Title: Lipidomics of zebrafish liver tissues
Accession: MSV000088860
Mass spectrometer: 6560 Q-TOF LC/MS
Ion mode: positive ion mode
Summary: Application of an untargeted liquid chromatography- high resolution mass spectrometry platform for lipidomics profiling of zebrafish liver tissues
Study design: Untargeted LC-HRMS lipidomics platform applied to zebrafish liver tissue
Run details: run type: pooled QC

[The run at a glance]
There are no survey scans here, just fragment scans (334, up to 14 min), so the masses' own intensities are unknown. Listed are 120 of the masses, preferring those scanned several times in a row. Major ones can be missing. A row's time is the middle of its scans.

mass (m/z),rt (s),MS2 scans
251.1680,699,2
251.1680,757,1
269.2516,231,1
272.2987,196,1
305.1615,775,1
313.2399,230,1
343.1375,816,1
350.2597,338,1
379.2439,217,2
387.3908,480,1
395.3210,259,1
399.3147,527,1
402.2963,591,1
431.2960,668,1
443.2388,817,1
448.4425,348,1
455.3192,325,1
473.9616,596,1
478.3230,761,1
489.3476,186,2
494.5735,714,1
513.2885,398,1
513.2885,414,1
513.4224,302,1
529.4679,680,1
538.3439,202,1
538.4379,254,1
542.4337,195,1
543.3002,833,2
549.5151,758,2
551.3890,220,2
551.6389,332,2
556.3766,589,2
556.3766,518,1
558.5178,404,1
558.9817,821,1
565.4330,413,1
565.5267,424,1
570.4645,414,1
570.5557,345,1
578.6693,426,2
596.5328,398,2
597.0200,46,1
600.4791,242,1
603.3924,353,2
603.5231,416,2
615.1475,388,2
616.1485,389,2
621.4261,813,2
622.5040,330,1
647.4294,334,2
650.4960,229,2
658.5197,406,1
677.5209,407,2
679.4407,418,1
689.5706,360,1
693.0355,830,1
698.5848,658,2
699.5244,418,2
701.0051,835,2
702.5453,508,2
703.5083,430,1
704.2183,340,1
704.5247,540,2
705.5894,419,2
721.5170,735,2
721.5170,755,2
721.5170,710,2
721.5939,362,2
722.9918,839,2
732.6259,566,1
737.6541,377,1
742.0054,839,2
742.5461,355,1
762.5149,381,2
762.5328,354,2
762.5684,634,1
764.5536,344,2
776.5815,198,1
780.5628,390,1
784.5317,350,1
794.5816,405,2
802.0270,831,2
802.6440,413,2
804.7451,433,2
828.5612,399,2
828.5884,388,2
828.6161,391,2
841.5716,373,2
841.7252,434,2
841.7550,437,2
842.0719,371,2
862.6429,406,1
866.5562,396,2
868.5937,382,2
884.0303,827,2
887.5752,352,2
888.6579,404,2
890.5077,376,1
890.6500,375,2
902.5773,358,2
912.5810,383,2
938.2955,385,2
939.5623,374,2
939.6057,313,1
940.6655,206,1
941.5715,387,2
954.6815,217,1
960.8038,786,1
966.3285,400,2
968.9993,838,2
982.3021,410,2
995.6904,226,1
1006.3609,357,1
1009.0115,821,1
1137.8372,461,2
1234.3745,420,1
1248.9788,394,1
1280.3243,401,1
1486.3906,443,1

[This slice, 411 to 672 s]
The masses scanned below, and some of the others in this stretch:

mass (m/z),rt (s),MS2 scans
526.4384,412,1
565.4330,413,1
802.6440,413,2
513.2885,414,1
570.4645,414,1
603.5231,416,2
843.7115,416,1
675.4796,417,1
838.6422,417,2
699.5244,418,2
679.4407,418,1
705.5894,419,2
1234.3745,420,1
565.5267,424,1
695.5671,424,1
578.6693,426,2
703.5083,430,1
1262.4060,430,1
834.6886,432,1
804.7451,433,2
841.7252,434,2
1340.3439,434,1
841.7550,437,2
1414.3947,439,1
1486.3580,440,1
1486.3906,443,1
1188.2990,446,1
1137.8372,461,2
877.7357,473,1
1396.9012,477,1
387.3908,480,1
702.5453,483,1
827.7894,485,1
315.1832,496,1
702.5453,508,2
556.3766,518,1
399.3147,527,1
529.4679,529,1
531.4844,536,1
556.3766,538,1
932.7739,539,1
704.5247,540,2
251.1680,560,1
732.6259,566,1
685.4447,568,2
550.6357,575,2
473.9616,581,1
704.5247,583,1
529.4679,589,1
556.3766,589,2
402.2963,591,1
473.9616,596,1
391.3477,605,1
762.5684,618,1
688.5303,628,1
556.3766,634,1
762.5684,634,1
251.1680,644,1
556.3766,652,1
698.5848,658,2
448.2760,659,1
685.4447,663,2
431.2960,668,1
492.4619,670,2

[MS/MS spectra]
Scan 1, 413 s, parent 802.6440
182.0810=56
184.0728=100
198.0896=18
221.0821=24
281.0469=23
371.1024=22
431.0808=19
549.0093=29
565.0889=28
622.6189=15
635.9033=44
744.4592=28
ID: Likely formula C45H88NO8P ([M+H]+, ion C45H89NO8P+). (p = 0.91). Likely class: Glycerophospholipids. This scan alone may not settle the call.
Peak assignments: 182.0810 = C9H12NO3+; 184.0728 = C5H15NO4P+; 198.0896 = C6H17NO4P+; 221.0821 = C12H13O4+

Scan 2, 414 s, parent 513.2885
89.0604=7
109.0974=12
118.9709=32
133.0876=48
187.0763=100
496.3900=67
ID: Ion formula probably C30H41O7+.

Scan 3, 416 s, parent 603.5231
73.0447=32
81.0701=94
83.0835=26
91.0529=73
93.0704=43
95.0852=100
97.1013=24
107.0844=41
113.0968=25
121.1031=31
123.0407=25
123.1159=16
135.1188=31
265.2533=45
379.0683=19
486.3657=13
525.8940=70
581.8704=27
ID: Fragments with one fitting formula: 113.0968 C7H13O+, 97.1013 C7H13+, 95.0852 C7H11+, 93.0704 C7H9+, 81.0701 C6H9+. No confident formula. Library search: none.

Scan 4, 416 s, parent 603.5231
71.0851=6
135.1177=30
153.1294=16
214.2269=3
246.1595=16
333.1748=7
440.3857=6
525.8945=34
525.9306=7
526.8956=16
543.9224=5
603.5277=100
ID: Fragments with one fitting formula: 135.1177 C10H15+, 71.0851 C5H11+. No confident formula. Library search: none.

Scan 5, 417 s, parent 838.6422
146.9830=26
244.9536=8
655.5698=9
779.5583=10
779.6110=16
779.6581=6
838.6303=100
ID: Tentatively the lipid PC 38:1 (C46H90NO8P, [M+Na]+). This scan alone may not settle the call. (p = 0.67).
Peak assignments: 146.9830 = C4H4O4P+; 779.5583 = C43H81NaO8P+; 838.6303 = C46H90NNaO8P+ precursor

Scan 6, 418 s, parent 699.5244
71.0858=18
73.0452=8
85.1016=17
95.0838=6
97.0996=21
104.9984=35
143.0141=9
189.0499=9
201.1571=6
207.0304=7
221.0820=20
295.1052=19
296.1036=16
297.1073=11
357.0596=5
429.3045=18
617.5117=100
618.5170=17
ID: Fragments with one fitting formula: 85.1016 C6H13+, 71.0858 C5H11+. No confident formula. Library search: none.

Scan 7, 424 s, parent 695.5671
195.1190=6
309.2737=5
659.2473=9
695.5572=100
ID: Ion formula probably C43H76NaO5+. Another ion of the same compound would help confirm this.

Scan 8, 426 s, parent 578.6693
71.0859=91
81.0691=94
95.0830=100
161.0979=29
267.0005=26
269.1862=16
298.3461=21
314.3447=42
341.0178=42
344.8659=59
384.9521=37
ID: Fragments with one fitting formula: 81.0691 C6H9+, 71.0859 C5H11+. No confident formula. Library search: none.

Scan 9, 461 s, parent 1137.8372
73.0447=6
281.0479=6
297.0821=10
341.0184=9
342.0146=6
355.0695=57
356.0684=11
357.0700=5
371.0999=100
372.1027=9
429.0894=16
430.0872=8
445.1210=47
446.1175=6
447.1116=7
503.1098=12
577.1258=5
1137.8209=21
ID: Reads as siloxane background ion. (p = 0.95)

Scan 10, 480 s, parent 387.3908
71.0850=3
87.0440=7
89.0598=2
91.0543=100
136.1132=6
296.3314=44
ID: Fragments with one fitting formula: 91.0543 C7H7+, 87.0440 C4H7O2+. Often a marker: 91.0543 (benzyl or tropylium); isomers are possible. No confident formula. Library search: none.

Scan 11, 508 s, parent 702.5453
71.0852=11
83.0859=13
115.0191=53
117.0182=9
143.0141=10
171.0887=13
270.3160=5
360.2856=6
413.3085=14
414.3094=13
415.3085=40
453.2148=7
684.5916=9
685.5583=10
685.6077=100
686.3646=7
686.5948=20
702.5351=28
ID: Fragments with one fitting formula: 83.0859 C6H11+, 71.0852 C5H11+. No confident formula. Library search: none.

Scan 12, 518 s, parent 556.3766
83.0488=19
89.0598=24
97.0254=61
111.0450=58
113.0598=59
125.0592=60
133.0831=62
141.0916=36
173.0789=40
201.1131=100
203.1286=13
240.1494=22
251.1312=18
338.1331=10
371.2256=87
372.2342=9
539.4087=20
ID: Fragments with one fitting formula: 141.0916 C8H13O2+, 89.0598 C4H9O2+. Often a marker: 89.0598 (polyethylene glycol unit); isomers are possible. No confident formula. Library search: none.

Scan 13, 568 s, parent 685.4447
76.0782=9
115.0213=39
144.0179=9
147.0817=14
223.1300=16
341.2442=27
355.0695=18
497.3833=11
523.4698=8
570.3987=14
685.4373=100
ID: Ion formula probably C42H63NaO4P+. Another ion of the same compound would help confirm this.

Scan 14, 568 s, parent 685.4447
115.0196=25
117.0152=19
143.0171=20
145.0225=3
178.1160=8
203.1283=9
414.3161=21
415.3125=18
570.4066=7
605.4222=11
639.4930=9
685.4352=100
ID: Ion formula probably C42H63NaO4P+. Another ion of the same compound would help confirm this.

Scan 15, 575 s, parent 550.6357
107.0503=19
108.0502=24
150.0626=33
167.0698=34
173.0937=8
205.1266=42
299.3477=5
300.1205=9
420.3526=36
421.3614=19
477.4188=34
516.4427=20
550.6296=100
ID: Ion formula probably C38H80N+. This scan alone may not settle the call. Some main peaks are unassigned, so the spectrum may be mixed.

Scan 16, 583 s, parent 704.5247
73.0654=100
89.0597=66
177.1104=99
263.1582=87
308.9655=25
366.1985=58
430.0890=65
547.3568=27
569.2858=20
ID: Fragments with one fitting formula: 89.0597 C4H9O2+, 73.0654 C4H9O+. Often a marker: 89.0597 (polyethylene glycol unit); isomers are possible. No confident formula. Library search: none.

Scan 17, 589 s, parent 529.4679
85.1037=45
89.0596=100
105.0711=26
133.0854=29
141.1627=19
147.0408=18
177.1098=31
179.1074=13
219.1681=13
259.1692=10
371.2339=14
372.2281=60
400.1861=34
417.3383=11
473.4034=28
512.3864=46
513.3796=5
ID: Fragments with one fitting formula: 141.1627 C10H21+, 89.0596 C4H9O2+. Often a marker: 89.0596 (polyethylene glycol unit); isomers are possible. No confident formula. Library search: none.

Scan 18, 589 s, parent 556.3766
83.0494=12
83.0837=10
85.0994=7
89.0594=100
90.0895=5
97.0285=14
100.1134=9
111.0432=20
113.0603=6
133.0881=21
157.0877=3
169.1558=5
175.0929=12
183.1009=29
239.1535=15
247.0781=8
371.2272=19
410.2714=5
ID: Fragments with one fitting formula: 113.0603 C6H9O2+, 89.0594 C4H9O2+, 83.0494 C5H7O+. Often a marker: 89.0594 (polyethylene glycol unit); isomers are possible. No confident formula. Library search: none.

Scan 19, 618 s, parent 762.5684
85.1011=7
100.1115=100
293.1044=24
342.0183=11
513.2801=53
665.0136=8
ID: Fragments with one fitting formula: 100.1115 C6H14N+, 85.1011 C6H13+. No confident formula. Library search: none.

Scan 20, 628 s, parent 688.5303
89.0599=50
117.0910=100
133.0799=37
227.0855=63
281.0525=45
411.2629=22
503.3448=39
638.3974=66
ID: Ion formula probably C34H74NO12+. This scan alone may not settle the call.

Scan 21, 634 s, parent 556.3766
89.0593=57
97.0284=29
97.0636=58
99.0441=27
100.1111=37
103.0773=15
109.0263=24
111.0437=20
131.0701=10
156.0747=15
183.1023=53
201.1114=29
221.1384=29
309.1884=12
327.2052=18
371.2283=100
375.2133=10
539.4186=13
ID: Fragments with one fitting formula: 100.1111 C6H14N+, 89.0593 C4H9O2+. Often a marker: 89.0593 (polyethylene glycol unit); isomers are possible. No confident formula. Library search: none.

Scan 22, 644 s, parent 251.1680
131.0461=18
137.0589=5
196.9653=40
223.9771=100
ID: Ion formula probably C15H23O3+. May be an in-source fragment. Some main peaks are unassigned, so the spectrum may be mixed.

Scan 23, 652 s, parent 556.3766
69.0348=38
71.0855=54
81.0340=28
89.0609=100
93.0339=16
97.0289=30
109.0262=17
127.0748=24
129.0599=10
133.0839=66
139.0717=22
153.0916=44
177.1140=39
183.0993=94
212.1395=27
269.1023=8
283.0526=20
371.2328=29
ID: Fragments with one fitting formula: 97.0289 C5H5O2+, 93.0339 C6H5O+, 81.0340 C5H5O+, 71.0855 C5H11+. No confident formula. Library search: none.

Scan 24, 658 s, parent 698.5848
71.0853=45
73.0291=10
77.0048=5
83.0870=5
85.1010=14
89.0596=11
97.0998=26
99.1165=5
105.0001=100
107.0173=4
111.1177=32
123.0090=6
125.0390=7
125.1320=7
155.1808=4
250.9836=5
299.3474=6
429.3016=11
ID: Fragments with one fitting formula: 125.1320 C9H17+, 111.1177 C8H15+, 89.0596 C4H9O2+, 85.1010 C6H13+, 73.0291 C3H5O2+, 71.0853 C5H11+. No confident formula. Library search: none.

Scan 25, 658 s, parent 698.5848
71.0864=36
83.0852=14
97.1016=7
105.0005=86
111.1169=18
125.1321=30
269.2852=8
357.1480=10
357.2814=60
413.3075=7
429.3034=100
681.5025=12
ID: Fragments with one fitting formula: 125.1321 C9H17+, 111.1169 C8H15+, 97.1016 C7H13+, 83.0852 C6H11+, 71.0864 C5H11+. No confident formula. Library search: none.

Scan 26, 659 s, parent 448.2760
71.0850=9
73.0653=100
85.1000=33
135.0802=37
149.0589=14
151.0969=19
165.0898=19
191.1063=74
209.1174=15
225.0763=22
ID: Formula candidates: C22H42NO6S+ 0.59. Top candidate: [M+H]+ of C22H41NO6S. Under C22H42NO6S+: peaks explained: 225.0763 C11H13O5+, 209.1174 C12H17O3+, 191.1063 C12H15O2+, 165.0898 C10H13O2+, 151.0969 C6H15O4+, 149.0589 C9H9O2+, 135.0802 C9H11O+, 85.1000 C6H13+, 73.0653 C4H9O+, 71.0850 C5H11+. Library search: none.

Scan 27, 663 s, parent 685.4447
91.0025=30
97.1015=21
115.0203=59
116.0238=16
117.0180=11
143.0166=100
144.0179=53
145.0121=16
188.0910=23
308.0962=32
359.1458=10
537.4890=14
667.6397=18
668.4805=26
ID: Ion formula probably C42H63NaO4P+. Another ion of the same compound would help confirm this.

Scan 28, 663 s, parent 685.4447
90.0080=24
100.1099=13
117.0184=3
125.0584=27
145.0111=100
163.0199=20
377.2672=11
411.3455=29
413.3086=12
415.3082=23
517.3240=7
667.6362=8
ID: Ion formula probably C42H63NaO4P+. Another ion of the same compound would help confirm this.

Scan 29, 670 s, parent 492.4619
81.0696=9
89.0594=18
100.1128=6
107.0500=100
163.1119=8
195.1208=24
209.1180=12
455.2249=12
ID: Fragments with one fitting formula: 107.0500 C7H7O+, 100.1128 C6H14N+, 89.0594 C4H9O2+, 81.0696 C6H9+. Often a marker: 89.0594 (polyethylene glycol unit); isomers are possible. No confident formula. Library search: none.

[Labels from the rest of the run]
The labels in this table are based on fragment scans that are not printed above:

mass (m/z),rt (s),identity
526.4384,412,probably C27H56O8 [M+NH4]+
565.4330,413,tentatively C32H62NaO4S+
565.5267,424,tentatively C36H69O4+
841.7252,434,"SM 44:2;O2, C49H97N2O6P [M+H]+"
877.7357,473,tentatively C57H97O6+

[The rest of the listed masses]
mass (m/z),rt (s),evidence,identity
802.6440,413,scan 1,probably C45H88NO8P [M+H]+
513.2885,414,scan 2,tentatively C30H41O7+
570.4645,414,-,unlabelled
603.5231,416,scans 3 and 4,unlabelled
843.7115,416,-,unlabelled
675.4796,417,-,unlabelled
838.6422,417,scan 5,"tentatively PC 38:1, C46H90NO8P [M+Na]+"
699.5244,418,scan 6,unlabelled
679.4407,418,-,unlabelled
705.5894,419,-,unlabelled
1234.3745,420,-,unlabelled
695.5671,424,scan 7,tentatively C43H76NaO5+
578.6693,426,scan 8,unlabelled
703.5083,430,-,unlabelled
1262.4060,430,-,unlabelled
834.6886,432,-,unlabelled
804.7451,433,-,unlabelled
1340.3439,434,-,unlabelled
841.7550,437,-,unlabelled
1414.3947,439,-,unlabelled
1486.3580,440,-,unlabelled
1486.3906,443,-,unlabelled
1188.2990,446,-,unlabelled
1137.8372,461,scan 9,probably a siloxane background ion
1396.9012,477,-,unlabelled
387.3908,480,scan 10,unlabelled
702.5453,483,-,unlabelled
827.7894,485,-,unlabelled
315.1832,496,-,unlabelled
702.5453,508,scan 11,unlabelled
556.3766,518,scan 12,unlabelled
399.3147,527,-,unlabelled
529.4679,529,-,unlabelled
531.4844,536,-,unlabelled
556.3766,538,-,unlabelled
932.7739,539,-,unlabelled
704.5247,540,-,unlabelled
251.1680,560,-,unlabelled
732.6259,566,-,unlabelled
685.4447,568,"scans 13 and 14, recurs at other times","tentatively C42H63NaO4P+ (perhaps background, or a peak's tail)"
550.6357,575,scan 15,tentatively C38H80N+ (the spectrum may be mixed)
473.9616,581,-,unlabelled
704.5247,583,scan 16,unlabelled
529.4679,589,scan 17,unlabelled
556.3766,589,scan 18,unlabelled
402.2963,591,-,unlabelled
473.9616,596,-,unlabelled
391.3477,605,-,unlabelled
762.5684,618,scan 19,unlabelled
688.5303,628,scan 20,tentatively C34H74NO12+
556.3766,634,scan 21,unlabelled
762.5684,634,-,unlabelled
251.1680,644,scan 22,tentatively C15H23O3+ (the spectrum may be mixed)
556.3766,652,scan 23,unlabelled
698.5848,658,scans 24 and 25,unlabelled
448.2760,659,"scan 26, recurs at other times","unlabelled (perhaps background, or a peak's tail)"
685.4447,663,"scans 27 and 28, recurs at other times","tentatively C42H63NaO4P+ (perhaps background, or a peak's tail)"
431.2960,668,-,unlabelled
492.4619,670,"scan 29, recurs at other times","unlabelled (perhaps background, or a peak's tail)"